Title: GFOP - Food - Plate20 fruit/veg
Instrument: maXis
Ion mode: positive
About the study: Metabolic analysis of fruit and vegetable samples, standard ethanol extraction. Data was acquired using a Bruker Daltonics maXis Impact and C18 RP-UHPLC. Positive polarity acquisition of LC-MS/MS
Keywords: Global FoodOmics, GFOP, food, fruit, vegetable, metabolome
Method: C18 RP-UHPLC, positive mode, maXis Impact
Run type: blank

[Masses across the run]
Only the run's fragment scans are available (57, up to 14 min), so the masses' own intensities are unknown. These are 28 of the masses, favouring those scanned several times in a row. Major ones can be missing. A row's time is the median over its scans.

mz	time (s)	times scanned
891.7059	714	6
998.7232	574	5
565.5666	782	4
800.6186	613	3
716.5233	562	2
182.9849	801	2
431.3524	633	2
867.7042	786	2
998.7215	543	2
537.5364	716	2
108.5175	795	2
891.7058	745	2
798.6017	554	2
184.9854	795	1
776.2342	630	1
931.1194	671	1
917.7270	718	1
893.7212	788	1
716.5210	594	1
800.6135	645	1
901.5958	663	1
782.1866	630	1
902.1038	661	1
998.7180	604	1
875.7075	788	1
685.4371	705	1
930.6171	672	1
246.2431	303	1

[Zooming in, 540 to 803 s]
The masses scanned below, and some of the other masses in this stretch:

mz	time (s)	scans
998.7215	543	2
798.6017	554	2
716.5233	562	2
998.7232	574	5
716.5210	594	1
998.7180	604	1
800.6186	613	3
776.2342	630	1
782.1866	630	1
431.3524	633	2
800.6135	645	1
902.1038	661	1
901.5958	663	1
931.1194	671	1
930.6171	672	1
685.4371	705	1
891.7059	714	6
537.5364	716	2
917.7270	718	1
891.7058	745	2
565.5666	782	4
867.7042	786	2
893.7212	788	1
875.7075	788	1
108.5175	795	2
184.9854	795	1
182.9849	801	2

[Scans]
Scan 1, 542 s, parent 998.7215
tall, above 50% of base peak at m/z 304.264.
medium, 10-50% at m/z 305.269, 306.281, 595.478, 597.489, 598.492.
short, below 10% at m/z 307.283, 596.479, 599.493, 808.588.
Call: Ion C59H101NO9P+, likely [M+H]+ of C59H100NO9P; structure open. (p = 0.87). Class: Glycerophospholipids.
Peak assignments: 304.264 C20H34NO+; 306.281 C20H36NO+; 598.492 C35H69NO4P+
Chance of each structure for C59H100NO9P [M+H]+: CCC=CCC=CCC=CCCCCCCCC(=O)NCCOP(=O)(O)OCC(COC(=O)CCCCCCCC=CCC=CCCCCC)OC(=O)CCCCCCCC=CCC=CCC=CCC 0.10; not listed 0.90

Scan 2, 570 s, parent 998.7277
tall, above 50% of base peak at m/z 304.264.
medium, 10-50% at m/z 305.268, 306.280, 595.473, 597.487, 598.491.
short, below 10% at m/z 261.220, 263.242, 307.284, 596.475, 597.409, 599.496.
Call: Ion C59H101NO9P+, likely [M+H]+ of C59H100NO9P; structure open. (p = 0.87). Class: Glycerophospholipids.
Peak assignments: 304.264 C20H34NO+; 306.280 C20H36NO+
Chance of each structure for C59H100NO9P [M+H]+: CCC=CCC=CCC=CCCCCCCCC(=O)NCCOP(=O)(O)OCC(COC(=O)CCCCCCCC=CCC=CCCCCC)OC(=O)CCCCCCCC=CCC=CCC=CCC 0.10; not listed 0.90

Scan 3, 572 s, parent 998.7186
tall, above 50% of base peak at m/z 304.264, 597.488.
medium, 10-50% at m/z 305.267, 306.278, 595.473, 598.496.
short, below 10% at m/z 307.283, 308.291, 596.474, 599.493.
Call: Ion C59H101NO9P+, likely [M+H]+ of C59H100NO9P; structure open. (p = 0.87). Class: Glycerophospholipids.
Peak assignments: 304.264 C20H34NO+; 306.278 C20H36NO+
Chance of each structure for C59H100NO9P [M+H]+: CCC=CCC=CCC=CCCCCCCCC(=O)NCCOP(=O)(O)OCC(COC(=O)CCCCCCCC=CCC=CCCCCC)OC(=O)CCCCCCCC=CCC=CCC=CCC 0.10; not listed 0.90

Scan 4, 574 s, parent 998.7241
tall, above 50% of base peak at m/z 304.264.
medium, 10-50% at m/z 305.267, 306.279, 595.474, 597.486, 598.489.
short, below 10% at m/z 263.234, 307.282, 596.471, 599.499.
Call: Ion C59H101NO9P+, likely [M+H]+ of C59H100NO9P; structure open. (p = 0.87). Class: Glycerophospholipids.
Peak assignments: 304.264 C20H34NO+; 306.279 C20H36NO+
Chance of each structure for C59H100NO9P [M+H]+: CCC=CCC=CCC=CCCCCCCCC(=O)NCCOP(=O)(O)OCC(COC(=O)CCCCCCCC=CCC=CCCCCC)OC(=O)CCCCCCCC=CCC=CCC=CCC 0.10; not listed 0.90

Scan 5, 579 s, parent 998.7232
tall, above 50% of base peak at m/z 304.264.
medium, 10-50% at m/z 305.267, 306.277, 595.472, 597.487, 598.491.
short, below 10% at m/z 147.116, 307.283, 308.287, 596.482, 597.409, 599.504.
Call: Ion C59H101NO9P+, likely [M+H]+ of C59H100NO9P; structure open. (p = 0.87). Class: Glycerophospholipids.
Peak assignments: 304.264 C20H34NO+; 306.277 C20H36NO+; 599.504 C39H67O4+
Chance of each structure for C59H100NO9P [M+H]+: CCC=CCC=CCC=CCCCCCCCC(=O)NCCOP(=O)(O)OCC(COC(=O)CCCCCCCC=CCC=CCCCCC)OC(=O)CCCCCCCC=CCC=CCC=CCC 0.10; not listed 0.90

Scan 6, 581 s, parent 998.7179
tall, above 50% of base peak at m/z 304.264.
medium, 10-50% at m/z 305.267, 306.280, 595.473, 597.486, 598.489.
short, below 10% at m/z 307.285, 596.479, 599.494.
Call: Ion C59H101NO9P+, likely [M+H]+ of C59H100NO9P; structure open. (p = 0.87). Class: Glycerophospholipids.
Peak assignments: 304.264 C20H34NO+; 306.280 C20H36NO+
Chance of each structure for C59H100NO9P [M+H]+: CCC=CCC=CCC=CCCCCCCCC(=O)NCCOP(=O)(O)OCC(COC(=O)CCCCCCCC=CCC=CCCCCC)OC(=O)CCCCCCCC=CCC=CCC=CCC 0.10; not listed 0.90

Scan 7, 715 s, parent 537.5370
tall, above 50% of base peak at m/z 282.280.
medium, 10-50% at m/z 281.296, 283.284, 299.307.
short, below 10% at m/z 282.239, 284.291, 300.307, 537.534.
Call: [M+H]+ of C34H68N2O2; a weak lead is N-[2-(hexadecanoylamino)ethyl]hexadecanamide, CCCCCCCCCCCCCCCC(=O)NCCNC(=O)CCCCCCCCCCCCCCC or something close to it. (p = 0.68). Class: Fatty Acyls.
Peak assignments: 281.296 C18H37N2+; 282.280 C18H36NO+; 299.307 C18H39N2O+; 537.534 precursor

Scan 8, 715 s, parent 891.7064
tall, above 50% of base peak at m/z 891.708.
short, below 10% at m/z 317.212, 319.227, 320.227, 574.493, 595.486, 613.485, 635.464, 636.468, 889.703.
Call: Best ion formula, uncertain: C55H96NaO7+.
Peak assignments: 317.212 C20H29O3+; 319.227 C20H31O3+; 595.486 C34H68NaO6+; 613.485 C39H65O5+; 635.464 C39H64NaO5+

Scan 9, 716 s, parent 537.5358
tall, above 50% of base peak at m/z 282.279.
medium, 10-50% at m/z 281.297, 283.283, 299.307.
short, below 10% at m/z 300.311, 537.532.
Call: [M+H]+ of C34H68N2O2; a weak lead is N-[2-(hexadecanoylamino)ethyl]hexadecanamide, CCCCCCCCCCCCCCCC(=O)NCCNC(=O)CCCCCCCCCCCCCCC or something close to it. (p = 0.68). Class: Fatty Acyls.
Peak assignments: 281.297 C18H37N2+; 282.279 C18H36NO+; 299.307 C18H39N2O+; 537.532 precursor

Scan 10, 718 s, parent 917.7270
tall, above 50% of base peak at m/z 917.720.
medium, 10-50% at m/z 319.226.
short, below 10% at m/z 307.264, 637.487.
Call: Best ion formula, uncertain: C57H98NaO7+.
Peak assignments: 307.264 C20H35O2+; 917.720 precursor

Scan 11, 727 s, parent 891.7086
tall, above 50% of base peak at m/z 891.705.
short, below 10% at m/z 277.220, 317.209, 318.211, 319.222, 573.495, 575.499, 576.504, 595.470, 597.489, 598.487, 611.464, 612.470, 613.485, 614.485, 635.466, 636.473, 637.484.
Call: Best ion formula, uncertain: C55H96NaO7+.
Peak assignments: 613.485 C39H65O5+; 614.485 C37H67NaO5+•; 635.466 C39H64NaO5+; 636.473 C39H65NaO5+•; 891.705 precursor

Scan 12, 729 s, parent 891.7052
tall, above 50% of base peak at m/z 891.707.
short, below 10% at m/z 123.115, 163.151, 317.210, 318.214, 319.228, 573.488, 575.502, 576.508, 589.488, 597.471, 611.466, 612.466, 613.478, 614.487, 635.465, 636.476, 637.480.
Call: Best ion formula, uncertain: C55H96NaO7+.
Peak assignments: 319.228 C20H31O3+; 635.465 C39H64NaO5+; 636.476 C39H65NaO5+•; 891.707 precursor

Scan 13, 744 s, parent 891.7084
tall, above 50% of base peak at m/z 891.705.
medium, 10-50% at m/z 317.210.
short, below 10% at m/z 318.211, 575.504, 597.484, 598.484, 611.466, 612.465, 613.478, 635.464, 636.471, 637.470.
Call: Best ion formula, uncertain: C55H96NaO7+.
Peak assignments: 635.464 C39H64NaO5+; 636.471 C39H65NaO5+•; 891.705 precursor

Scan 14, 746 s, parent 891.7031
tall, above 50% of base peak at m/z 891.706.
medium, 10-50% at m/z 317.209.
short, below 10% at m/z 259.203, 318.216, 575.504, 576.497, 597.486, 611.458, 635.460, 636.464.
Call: Best ion formula, uncertain: C55H96NaO7+.
Peak assignments: 259.203 C16H28NaO+; 635.460 C39H64NaO5+; 891.706 precursor

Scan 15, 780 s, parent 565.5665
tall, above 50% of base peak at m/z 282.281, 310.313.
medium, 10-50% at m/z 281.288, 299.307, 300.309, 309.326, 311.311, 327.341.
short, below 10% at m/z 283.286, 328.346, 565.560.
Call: Likely N-[2-(hexadecanoylamino)ethyl]octadecanamide, CCCCCCCCCCCCCCCCCC(=O)NCCNC(=O)CCCCCCCCCCCCCCC or a close isomer (C36H72N2O2, [M+H]+). (p = 0.73). Class: Fatty Acyls.
Peak assignments: 282.281 C18H36NO+; 299.307 C18H39N2O+; 309.326 C20H41N2+; 310.313 C20H40NO+; 565.560 precursor

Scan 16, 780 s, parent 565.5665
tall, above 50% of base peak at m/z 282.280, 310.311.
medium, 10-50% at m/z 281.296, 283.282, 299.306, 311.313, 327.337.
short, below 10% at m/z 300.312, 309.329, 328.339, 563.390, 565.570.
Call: Likely N-[2-(hexadecanoylamino)ethyl]octadecanamide, CCCCCCCCCCCCCCCCCC(=O)NCCNC(=O)CCCCCCCCCCCCCCC or a close isomer (C36H72N2O2, [M+H]+). (p = 0.73). Class: Fatty Acyls.
Peak assignments: 281.296 C18H37N2+; 282.280 C18H36NO+; 299.306 C18H39N2O+; 310.311 C20H40NO+; 327.337 C20H43N2O+; 565.570 precursor

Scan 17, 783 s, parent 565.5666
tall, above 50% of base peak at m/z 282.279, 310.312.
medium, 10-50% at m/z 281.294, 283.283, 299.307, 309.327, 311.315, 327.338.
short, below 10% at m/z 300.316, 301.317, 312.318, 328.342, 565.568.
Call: Likely N-[2-(hexadecanoylamino)ethyl]octadecanamide, CCCCCCCCCCCCCCCCCC(=O)NCCNC(=O)CCCCCCCCCCCCCCC or a close isomer (C36H72N2O2, [M+H]+). (p = 0.73). Class: Fatty Acyls.
Peak assignments: 281.294 C18H37N2+; 282.279 C18H36NO+; 299.307 C18H39N2O+; 309.327 C20H41N2+; 310.312 C20H40NO+; 327.338 C20H43N2O+; 565.568 precursor

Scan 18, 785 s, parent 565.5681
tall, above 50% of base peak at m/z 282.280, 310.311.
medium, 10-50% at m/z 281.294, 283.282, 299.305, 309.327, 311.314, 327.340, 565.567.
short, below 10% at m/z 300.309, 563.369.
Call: Likely N-[2-(hexadecanoylamino)ethyl]octadecanamide, CCCCCCCCCCCCCCCCCC(=O)NCCNC(=O)CCCCCCCCCCCCCCC or a close isomer (C36H72N2O2, [M+H]+). (p = 0.73). Class: Fatty Acyls.
Peak assignments: 281.294 C18H37N2+; 282.280 C18H36NO+; 299.305 C18H39N2O+; 309.327 C20H41N2+; 310.311 C20H40NO+; 565.567 precursor

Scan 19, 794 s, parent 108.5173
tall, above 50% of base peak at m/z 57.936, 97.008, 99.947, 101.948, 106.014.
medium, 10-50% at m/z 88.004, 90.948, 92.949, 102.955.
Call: Likely inorganic or metal-containing ion. A better scan would help confirm this. (p = 0.78)

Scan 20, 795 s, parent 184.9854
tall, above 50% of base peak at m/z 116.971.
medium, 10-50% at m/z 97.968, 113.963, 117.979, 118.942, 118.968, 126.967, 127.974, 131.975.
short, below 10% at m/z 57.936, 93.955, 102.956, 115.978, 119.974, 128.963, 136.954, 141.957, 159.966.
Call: Likely inorganic or metal-containing ion. (p = 0.80)

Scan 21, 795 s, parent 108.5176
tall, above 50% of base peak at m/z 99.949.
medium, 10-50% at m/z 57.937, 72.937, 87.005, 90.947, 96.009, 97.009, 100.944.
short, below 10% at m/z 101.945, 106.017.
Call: Likely inorganic or metal-containing ion. A better scan would help confirm this. (p = 0.76)

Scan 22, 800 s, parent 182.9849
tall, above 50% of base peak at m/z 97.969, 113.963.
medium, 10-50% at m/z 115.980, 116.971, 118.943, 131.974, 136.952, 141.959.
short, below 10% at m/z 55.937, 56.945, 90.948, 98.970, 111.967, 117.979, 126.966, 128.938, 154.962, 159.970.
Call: Likely inorganic or metal-containing ion. (p = 0.80)

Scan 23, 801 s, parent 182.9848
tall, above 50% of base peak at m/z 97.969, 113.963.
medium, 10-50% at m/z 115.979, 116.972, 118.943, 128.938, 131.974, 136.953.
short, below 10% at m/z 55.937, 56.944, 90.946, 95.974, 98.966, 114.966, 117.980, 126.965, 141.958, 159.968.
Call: Likely inorganic or metal-containing ion. (p = 0.80)

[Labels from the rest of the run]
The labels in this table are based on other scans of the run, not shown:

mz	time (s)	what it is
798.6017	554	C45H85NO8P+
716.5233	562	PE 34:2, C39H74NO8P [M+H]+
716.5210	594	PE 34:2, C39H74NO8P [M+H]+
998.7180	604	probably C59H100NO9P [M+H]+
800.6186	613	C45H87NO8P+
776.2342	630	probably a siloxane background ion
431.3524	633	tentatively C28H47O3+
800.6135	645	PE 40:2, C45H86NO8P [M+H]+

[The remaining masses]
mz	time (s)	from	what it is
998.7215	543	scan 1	probably C59H100NO9P [M+H]+
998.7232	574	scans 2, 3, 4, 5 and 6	probably C59H100NO9P [M+H]+
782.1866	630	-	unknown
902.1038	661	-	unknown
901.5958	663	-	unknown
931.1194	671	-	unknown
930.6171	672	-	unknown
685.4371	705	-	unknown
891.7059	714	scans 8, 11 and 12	tentatively C55H96NaO7+
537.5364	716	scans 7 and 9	tentatively N-[2-(hexadecanoylamino)ethyl]hexadecanamide or an isomer, C34H68N2O2 [M+H]+, usually a lab contaminant
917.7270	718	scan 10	tentatively C57H98NaO7+
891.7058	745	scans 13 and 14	tentatively C55H96NaO7+
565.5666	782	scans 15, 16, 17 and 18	likely N-[2-(hexadecanoylamino)ethyl]octadecanamide or an isomer, C36H72N2O2 [M+H]+, usually a lab contaminant
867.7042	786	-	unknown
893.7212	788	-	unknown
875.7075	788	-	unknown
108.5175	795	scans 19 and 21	probably an inorganic or metal-containing ion
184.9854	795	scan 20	probably an inorganic or metal-containing ion
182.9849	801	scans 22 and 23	probably an inorganic or metal-containing ion